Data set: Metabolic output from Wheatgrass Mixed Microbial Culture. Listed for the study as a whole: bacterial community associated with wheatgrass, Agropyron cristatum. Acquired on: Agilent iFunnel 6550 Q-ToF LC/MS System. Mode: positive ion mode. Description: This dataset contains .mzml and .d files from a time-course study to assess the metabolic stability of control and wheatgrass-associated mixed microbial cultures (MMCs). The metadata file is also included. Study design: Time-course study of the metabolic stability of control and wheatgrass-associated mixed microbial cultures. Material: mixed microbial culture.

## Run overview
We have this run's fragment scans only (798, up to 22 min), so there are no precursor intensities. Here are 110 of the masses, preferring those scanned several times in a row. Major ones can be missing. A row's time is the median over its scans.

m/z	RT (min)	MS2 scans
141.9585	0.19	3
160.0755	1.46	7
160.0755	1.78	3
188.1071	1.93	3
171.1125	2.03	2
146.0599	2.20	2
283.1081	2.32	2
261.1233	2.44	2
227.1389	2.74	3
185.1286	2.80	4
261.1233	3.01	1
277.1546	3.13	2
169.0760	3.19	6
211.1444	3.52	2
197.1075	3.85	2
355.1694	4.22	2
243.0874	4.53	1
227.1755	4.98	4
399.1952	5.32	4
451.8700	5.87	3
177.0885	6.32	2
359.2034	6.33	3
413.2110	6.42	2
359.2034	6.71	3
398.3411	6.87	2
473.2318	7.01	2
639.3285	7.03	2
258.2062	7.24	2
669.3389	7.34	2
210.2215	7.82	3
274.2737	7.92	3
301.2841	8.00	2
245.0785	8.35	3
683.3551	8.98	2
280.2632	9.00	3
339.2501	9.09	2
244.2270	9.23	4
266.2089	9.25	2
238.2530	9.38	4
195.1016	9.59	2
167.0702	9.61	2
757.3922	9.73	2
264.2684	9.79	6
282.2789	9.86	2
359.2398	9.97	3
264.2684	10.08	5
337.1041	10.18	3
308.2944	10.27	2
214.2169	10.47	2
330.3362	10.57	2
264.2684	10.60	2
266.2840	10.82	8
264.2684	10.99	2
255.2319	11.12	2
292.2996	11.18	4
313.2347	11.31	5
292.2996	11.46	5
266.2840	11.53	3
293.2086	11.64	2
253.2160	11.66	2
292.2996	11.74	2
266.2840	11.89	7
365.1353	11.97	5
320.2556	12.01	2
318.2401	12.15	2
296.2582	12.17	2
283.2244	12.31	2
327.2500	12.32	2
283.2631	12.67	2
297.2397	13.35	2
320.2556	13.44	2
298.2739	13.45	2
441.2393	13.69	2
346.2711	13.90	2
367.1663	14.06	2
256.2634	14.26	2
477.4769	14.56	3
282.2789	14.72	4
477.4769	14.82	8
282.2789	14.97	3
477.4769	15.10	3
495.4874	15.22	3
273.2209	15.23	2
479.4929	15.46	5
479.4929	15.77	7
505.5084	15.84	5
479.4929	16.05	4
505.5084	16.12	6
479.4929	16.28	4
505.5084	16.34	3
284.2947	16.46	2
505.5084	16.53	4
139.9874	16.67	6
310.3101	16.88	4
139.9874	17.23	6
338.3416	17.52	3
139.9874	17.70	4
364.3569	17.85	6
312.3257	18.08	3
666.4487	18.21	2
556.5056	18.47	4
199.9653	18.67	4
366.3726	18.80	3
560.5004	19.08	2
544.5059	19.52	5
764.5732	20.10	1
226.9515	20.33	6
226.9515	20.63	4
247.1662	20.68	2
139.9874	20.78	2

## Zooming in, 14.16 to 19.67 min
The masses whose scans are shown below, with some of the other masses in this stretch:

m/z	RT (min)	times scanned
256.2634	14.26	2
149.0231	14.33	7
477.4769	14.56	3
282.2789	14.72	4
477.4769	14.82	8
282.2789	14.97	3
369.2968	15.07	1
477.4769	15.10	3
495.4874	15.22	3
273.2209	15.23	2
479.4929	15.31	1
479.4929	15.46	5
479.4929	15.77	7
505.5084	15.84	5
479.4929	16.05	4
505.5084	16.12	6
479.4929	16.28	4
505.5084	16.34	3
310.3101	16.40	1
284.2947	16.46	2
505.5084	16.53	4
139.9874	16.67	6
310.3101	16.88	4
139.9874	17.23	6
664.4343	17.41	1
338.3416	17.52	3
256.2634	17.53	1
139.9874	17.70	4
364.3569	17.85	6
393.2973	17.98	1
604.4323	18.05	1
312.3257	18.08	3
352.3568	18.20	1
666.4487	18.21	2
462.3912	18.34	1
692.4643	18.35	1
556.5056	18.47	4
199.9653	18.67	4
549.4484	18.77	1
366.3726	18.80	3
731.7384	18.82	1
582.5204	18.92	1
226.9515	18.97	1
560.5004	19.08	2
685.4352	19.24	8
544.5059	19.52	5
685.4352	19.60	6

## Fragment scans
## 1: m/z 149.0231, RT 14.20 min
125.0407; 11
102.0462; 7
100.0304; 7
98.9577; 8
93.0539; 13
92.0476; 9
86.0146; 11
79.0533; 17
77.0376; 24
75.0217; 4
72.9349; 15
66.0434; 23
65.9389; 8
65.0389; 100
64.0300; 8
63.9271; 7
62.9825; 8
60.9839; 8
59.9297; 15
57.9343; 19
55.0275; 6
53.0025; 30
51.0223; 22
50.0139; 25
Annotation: Composition C8H5O3+; not identified further.
Annotated peaks: 51.0223: C4H3+ loss of C4H2O3; 53.0025: C3HO+ loss of C5H4O2; 65.0389: C5H5+ loss of C3O3; 77.0376: C6H5+ loss of C2O3

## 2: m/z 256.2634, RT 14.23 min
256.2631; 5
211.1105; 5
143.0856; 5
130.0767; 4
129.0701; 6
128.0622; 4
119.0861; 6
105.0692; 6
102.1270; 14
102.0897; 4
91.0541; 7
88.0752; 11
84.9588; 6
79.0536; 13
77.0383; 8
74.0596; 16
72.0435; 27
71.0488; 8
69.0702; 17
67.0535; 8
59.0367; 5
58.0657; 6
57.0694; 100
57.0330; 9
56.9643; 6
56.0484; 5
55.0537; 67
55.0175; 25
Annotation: Likely formula C16H33NO ([M+H]+, ion C16H34NO+).
Chance of each structure for C16H33NO [M+H]+: 0.08 Palmitamide, CCCCCCCCCCCCCCCC(N)=O; 0.92 none of these
Annotated peaks: 55.0175: C3H3O+; 55.0537: C4H7+; 56.0484: C3H6N+; 57.0330: C3H5O+ loss of C13H29N; 57.0694: C4H9+ loss of C12H25NO; 58.0657: C3H8N+ loss of C13H26O; 67.0535: C5H7+; 69.0702: C5H9+ loss of C11H25NO; 71.0488: C4H7O+ loss of C12H27N; 72.0435: C3H6NO+ loss of C13H28; 74.0596: C3H8NO+ loss of C13H26; 79.0536: C6H7+; 88.0752: C4H10NO+ loss of C12H24; 102.1270: C6H16N+ loss of C10H18O; 256.2631: precursor

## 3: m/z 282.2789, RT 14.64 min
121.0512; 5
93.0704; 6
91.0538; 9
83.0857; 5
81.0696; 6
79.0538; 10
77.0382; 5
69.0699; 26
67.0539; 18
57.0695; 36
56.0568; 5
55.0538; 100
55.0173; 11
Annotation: Composition C18H36NO+; not identified further. Class: Fatty Acyls.
Annotated peaks: 55.0173: C3H3O+; 55.0538: C4H7+; 57.0695: C4H9+; 67.0539: C5H7+; 69.0699: C5H9+; 77.0382: C6H5+; 79.0538: C6H7+; 81.0696: C6H9+; 83.0857: C6H11+ loss of C12H25NO; 91.0538: C7H7+; 93.0704: C7H9+

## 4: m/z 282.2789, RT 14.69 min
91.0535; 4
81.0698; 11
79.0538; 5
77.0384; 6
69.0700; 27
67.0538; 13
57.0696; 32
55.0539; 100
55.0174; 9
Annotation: Composition C18H36NO+; not identified further.
Annotated peaks: 55.0174: C3H3O+; 55.0539: C4H7+; 57.0696: C4H9+; 67.0538: C5H7+; 69.0700: C5H9+; 77.0384: C6H5+; 79.0538: C6H7+; 81.0698: C6H9+; 91.0535: C7H7+

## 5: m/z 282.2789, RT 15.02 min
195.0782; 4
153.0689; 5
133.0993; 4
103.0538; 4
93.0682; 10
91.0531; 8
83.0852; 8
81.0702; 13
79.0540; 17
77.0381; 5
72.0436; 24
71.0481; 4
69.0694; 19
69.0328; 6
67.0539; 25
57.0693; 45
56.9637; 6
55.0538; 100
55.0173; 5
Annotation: Likely formula C18H35NO ([M+H]+, ion C18H36NO+).
Annotated peaks: 55.0173: C3H3O+; 55.0538: C4H7+; 57.0693: C4H9+; 67.0539: C5H7+; 69.0328: C4H5O+; 69.0694: C5H9+; 71.0481: C4H7O+; 72.0436: C3H6NO+; 77.0381: C6H5+; 79.0540: C6H7+; 81.0702: C6H9+; 83.0852: C6H11+ loss of C12H25NO; 91.0531: C7H7+

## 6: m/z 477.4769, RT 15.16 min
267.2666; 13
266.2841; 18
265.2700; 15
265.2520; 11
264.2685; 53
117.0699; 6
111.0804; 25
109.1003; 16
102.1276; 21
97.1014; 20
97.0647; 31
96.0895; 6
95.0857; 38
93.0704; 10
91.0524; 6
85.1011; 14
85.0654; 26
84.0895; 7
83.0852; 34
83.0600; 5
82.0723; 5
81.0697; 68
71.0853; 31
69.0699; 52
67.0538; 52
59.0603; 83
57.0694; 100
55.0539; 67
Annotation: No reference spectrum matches. Formula candidates: C31H61N2O+ 0.64. Top candidate: [M+H]+ of C31H60N2O. Assuming C31H61N2O+: fragment formulas: 267.2666 C18H35O+, 266.2841 C18H36N+, 265.2520 C18H33O+, 264.2685 C18H34N+, 117.0699 C9H9+, 111.0804 C7H11O+, 109.1003 C8H13+, 102.1276 C6H16N+, 97.1014 C7H13+, 97.0647 C6H9O+, 95.0857 C7H11+, 93.0704 C7H9+, 85.1011 C6H13+, 85.0654 C5H9O+, 83.0852 C6H11+, 83.0600 C4H7N2+, 81.0697 C6H9+, 71.0853 C5H11+, 69.0699 C5H9+, 67.0538 C5H7+, 59.0603 C2H7N2+, 57.0694 C4H9+, 55.0539 C4H7+.

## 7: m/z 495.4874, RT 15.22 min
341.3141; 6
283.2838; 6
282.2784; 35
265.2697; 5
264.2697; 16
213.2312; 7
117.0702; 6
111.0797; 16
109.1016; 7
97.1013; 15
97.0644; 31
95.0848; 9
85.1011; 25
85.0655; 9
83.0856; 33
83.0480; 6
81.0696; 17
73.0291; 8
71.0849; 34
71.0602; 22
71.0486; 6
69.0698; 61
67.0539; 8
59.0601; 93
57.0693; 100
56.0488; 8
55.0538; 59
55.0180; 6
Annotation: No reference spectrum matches. Formula candidates: C31H63N2O2+ 0.45. Fragments with one fitting formula: 117.0702 C9H9+, 109.1016 C8H13+, 97.1013 C7H13+, 95.0848 C7H11+, 85.1011 C6H13+, 83.0856 C6H11+, 81.0696 C6H9+, 71.0849 C5H11+, 71.0602 C3H7N2+, 69.0698 C5H9+, 67.0539 C5H7+, 59.0601 C2H7N2+, 57.0693 C4H9+, 56.0488 C3H6N+, 55.0538 C4H7+, 55.0180 C3H3O+.

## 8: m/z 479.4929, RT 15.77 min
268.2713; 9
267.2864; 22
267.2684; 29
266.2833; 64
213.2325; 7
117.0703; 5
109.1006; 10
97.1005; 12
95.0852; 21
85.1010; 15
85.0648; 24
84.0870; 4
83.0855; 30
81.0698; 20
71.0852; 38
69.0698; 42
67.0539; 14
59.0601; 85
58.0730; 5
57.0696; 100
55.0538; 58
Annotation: Best ion formula, uncertain: C31H63N2O+.
Annotated peaks: 55.0538: C4H7+; 57.0696: C4H9+; 59.0601: C2H7N2+; 67.0539: C5H7+; 69.0698: C5H9+; 71.0852: C5H11+; 81.0698: C6H9+; 83.0855: C6H11+; 85.0648: C5H9O+; 85.1010: C6H13+; 95.0852: C7H11+; 97.1005: C7H13+; 109.1006: C8H13+; 117.0703: C9H9+; 213.2325: C13H29N2+; 266.2833: C18H36N+; 267.2684: C18H35O+

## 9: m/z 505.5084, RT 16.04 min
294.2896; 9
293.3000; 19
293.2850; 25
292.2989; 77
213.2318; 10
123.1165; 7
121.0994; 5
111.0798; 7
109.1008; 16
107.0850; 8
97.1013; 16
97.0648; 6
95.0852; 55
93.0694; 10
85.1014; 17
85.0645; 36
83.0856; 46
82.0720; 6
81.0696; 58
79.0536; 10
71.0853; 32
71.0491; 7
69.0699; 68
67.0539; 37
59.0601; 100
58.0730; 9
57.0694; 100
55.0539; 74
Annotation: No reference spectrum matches. Formula candidates: C33H65N2O+ 0.55. Top candidate: [M+H]+ of C33H64N2O. Assuming C33H65N2O+: assigned product ions: 292.2989 C20H38N+, 213.2318 C13H29N2+, 123.1165 C9H15+, 111.0798 C7H11O+, 109.1008 C8H13+, 107.0850 C8H11+, 97.1013 C7H13+, 97.0648 C6H9O+, 95.0852 C7H11+, 93.0694 C7H9+, 85.1014 C6H13+, 85.0645 C5H9O+, 83.0856 C6H11+, 81.0696 C6H9+, 79.0536 C6H7+, 71.0853 C5H11+, 71.0491 C4H7O+, 69.0699 C5H9+, 67.0539 C5H7+, 59.0601 C2H7N2+, 57.0694 C4H9+, 55.0539 C4H7+.

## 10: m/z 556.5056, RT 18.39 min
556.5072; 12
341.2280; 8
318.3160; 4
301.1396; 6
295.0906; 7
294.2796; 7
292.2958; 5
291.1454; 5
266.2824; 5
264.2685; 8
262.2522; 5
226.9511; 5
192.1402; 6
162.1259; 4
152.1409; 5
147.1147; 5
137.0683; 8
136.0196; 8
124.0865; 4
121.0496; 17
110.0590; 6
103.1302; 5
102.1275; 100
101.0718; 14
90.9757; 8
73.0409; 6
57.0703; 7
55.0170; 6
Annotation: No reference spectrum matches. No formula scored well. Fragments with one fitting formula: 102.1275 C6H16N+, 57.0703 C4H9+, 55.0170 C3H3O+.

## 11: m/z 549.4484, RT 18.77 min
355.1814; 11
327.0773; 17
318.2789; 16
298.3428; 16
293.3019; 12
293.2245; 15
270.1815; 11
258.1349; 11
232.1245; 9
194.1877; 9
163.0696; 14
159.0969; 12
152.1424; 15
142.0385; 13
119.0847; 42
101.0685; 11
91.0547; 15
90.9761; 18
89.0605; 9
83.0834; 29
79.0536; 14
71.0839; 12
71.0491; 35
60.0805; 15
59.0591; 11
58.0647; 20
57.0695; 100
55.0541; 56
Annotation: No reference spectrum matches. No formula scored well. Fragments with one fitting formula: 152.1424 C10H18N+, 119.0847 C9H11+, 91.0547 C7H7+, 79.0536 C6H7+, 71.0491 C4H7O+, 60.0805 C3H10N+, 58.0647 C3H8N+, 57.0695 C4H9+, 55.0541 C4H7+.

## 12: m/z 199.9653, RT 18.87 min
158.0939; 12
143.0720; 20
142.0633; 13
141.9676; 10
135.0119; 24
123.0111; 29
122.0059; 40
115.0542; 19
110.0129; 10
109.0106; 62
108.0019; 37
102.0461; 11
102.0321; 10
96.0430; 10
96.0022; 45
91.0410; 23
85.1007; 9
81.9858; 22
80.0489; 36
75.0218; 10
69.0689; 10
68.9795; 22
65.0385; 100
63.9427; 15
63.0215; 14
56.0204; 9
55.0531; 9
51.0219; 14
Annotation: Likely formula C7H5NS3 ([M+H]+, ion C7H6NS3+).
Chance of each structure for C7H5NS3 [M+H]+: 0.49 2-(disulfanyl)-1,3-benzothiazole, SSc1nc2ccccc2s1; 0.51 none of these
Annotated peaks: 51.0219: C4H3+ loss of C3H3NS3; 65.0385: C5H5+ loss of C2HNS3; 68.9795: C3HS+ loss of C4H5NS2; 91.0410: C6H5N+•; 96.0022: C5H4S+•; 108.0019: C6H4S+•; 109.0106: C6H5S+ loss of CHNS2; 122.0059: C6H4NS+ loss of CH2S2

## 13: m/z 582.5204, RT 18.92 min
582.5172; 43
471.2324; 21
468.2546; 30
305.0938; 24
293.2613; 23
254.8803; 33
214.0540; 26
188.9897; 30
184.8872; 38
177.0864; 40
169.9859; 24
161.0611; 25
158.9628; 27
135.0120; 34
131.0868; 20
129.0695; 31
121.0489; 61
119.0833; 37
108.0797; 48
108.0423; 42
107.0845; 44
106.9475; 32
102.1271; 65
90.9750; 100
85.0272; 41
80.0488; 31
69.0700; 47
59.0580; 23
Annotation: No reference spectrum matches. No formula scored well. Fragments with one fitting formula: 129.0695 C10H9+, 102.1271 C6H16N+, 80.0488 C5H6N+, 69.0700 C5H9+.

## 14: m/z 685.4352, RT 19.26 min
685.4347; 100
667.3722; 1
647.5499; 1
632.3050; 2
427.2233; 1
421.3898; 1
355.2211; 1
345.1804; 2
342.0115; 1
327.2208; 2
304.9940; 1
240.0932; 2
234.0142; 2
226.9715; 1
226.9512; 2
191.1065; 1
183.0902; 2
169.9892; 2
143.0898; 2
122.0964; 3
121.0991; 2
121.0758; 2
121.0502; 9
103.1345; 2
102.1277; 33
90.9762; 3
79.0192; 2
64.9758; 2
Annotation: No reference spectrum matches. No formula scored well. Fragments with one fitting formula: 122.0964 C8H12N+, 121.0758 C7H9N2+, 102.1277 C6H16N+.

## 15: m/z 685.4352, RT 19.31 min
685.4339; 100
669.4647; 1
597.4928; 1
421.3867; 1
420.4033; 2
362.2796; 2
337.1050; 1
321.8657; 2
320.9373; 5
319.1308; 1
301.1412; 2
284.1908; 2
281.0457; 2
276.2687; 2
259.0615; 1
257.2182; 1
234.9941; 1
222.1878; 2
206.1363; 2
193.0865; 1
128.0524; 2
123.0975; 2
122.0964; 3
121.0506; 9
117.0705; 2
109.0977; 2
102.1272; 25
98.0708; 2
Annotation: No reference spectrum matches. No formula scored well. Fragments with one fitting formula: 122.0964 C8H12N+, 121.0506 C5H5N4+, 102.1272 C6H16N+, 98.0708 C4H8N3+.

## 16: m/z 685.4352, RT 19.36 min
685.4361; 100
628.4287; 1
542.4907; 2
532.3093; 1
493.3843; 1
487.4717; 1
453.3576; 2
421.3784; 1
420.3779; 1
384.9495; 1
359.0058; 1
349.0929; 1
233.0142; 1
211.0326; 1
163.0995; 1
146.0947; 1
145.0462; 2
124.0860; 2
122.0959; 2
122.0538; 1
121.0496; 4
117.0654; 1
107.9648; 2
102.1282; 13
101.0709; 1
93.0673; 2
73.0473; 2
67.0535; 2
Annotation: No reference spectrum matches. No formula scored well. Fragments with one fitting formula: 124.0860 C6H10N3+, 122.0959 C8H12N+, 117.0654 C4H9N2O2+, 102.1282 C6H16N+, 101.0709 C4H9N2O+, 67.0535 C5H7+.

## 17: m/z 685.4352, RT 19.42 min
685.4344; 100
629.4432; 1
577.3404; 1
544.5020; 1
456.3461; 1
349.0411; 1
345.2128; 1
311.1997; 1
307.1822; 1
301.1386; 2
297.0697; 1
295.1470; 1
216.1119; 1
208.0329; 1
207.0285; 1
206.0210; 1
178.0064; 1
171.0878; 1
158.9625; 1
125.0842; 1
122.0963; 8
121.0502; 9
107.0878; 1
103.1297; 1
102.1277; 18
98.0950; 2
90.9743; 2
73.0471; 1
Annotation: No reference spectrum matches. No formula scored well. Fragments with one fitting formula: 122.0963 C8H12N+, 102.1277 C6H16N+.

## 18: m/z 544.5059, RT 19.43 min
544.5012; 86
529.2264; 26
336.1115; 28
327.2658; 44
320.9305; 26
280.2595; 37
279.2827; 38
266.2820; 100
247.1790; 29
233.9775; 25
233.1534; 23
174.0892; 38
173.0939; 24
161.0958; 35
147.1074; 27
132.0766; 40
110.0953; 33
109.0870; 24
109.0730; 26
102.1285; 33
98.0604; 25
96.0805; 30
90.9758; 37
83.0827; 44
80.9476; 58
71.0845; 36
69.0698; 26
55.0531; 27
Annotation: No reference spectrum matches. No formula scored well. Fragments with one fitting formula: 98.0604 C5H8NO+, 96.0805 C6H10N+, 69.0698 C5H9+.

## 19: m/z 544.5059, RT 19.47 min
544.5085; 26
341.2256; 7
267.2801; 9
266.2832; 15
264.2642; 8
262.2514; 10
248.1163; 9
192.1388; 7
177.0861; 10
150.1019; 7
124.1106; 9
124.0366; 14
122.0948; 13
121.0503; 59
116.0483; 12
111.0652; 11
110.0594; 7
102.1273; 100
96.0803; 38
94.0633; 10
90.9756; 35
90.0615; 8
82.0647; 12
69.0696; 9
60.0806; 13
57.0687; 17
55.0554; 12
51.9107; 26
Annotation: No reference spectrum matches. No formula scored well. Fragments with one fitting formula: 150.1019 C8H12N3+, 102.1273 C6H16N+, 96.0803 C6H10N+, 82.0647 C5H8N+, 69.0696 C5H9+, 60.0806 C3H10N+.

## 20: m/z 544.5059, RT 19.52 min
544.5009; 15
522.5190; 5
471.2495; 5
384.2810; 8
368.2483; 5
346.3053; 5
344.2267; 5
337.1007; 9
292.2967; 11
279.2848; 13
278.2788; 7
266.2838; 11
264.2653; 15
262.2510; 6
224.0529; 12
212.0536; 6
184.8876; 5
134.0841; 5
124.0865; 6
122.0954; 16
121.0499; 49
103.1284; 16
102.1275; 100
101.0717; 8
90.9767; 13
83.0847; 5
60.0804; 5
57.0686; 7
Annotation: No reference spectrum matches. No formula scored well. Fragments with one fitting formula: 124.0865 C6H10N3+, 102.1275 C6H16N+, 83.0847 C6H11+, 60.0804 C3H10N+.

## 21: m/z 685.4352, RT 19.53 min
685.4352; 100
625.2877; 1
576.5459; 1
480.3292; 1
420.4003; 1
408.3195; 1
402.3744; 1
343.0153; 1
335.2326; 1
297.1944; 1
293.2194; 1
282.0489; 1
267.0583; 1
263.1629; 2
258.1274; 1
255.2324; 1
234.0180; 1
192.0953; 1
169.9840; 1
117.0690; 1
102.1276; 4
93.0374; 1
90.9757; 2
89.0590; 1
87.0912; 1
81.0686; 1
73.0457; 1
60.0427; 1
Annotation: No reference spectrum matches. No formula scored well. Fragments with one fitting formula: 117.0690 C9H9+, 102.1276 C6H16N+, 89.0590 C4H9O2+, 87.0912 C4H11N2+.

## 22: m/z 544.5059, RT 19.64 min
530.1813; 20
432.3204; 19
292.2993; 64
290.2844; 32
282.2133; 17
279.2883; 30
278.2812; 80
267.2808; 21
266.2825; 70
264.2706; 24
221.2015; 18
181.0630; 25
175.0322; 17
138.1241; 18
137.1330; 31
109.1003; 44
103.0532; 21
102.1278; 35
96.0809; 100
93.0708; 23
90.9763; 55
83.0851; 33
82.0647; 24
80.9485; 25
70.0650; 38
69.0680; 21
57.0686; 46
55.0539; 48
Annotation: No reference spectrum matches. No formula scored well. Fragments with one fitting formula: 109.1003 C8H13+, 102.1278 C6H16N+, 96.0809 C6H10N+, 83.0851 C6H11+, 82.0647 C5H8N+, 70.0650 C4H8N+, 55.0539 C4H7+.

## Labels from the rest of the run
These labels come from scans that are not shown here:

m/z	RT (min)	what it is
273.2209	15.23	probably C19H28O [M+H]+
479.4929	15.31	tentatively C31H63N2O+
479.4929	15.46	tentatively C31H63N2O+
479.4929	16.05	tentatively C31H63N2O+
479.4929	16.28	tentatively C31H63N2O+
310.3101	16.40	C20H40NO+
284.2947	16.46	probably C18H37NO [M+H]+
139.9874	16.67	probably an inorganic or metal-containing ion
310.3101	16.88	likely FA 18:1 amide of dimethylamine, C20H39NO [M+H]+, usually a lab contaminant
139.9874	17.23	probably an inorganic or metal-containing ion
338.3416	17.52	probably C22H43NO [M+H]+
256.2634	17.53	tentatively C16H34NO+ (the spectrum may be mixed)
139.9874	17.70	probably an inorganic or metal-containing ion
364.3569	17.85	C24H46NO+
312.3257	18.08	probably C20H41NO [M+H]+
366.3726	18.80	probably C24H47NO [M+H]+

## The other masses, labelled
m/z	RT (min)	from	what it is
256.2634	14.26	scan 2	probably C16H33NO [M+H]+
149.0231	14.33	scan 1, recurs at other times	C8H5O3+ (perhaps background, or a peak's tail)
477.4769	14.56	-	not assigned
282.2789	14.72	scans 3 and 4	C18H36NO+
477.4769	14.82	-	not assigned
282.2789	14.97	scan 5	probably C18H35NO [M+H]+
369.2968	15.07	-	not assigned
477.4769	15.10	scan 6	not assigned
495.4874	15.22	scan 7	not assigned
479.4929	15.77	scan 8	tentatively C31H63N2O+
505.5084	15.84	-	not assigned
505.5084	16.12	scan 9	not assigned
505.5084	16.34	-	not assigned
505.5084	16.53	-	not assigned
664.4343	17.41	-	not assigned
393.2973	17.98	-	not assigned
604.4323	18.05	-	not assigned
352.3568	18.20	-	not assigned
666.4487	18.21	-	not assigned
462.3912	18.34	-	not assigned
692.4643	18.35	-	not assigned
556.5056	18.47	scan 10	not assigned
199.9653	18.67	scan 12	probably C7H5NS3 [M+H]+
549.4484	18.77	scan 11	not assigned
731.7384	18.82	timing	probably [2M+H]+ of the molecule that gives 366.3726 (C24H47NO)
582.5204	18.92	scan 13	not assigned
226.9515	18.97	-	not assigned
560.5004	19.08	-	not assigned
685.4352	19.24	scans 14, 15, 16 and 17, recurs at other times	not assigned (perhaps background, or a peak's tail)
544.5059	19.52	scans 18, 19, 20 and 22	not assigned
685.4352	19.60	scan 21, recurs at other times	not assigned (perhaps background, or a peak's tail)

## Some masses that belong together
- At 18.80 min, 2 masses probably come from one molecule, C24H47NO: 366.3726 [M+H]+ and 731.7384 [2M+H]+.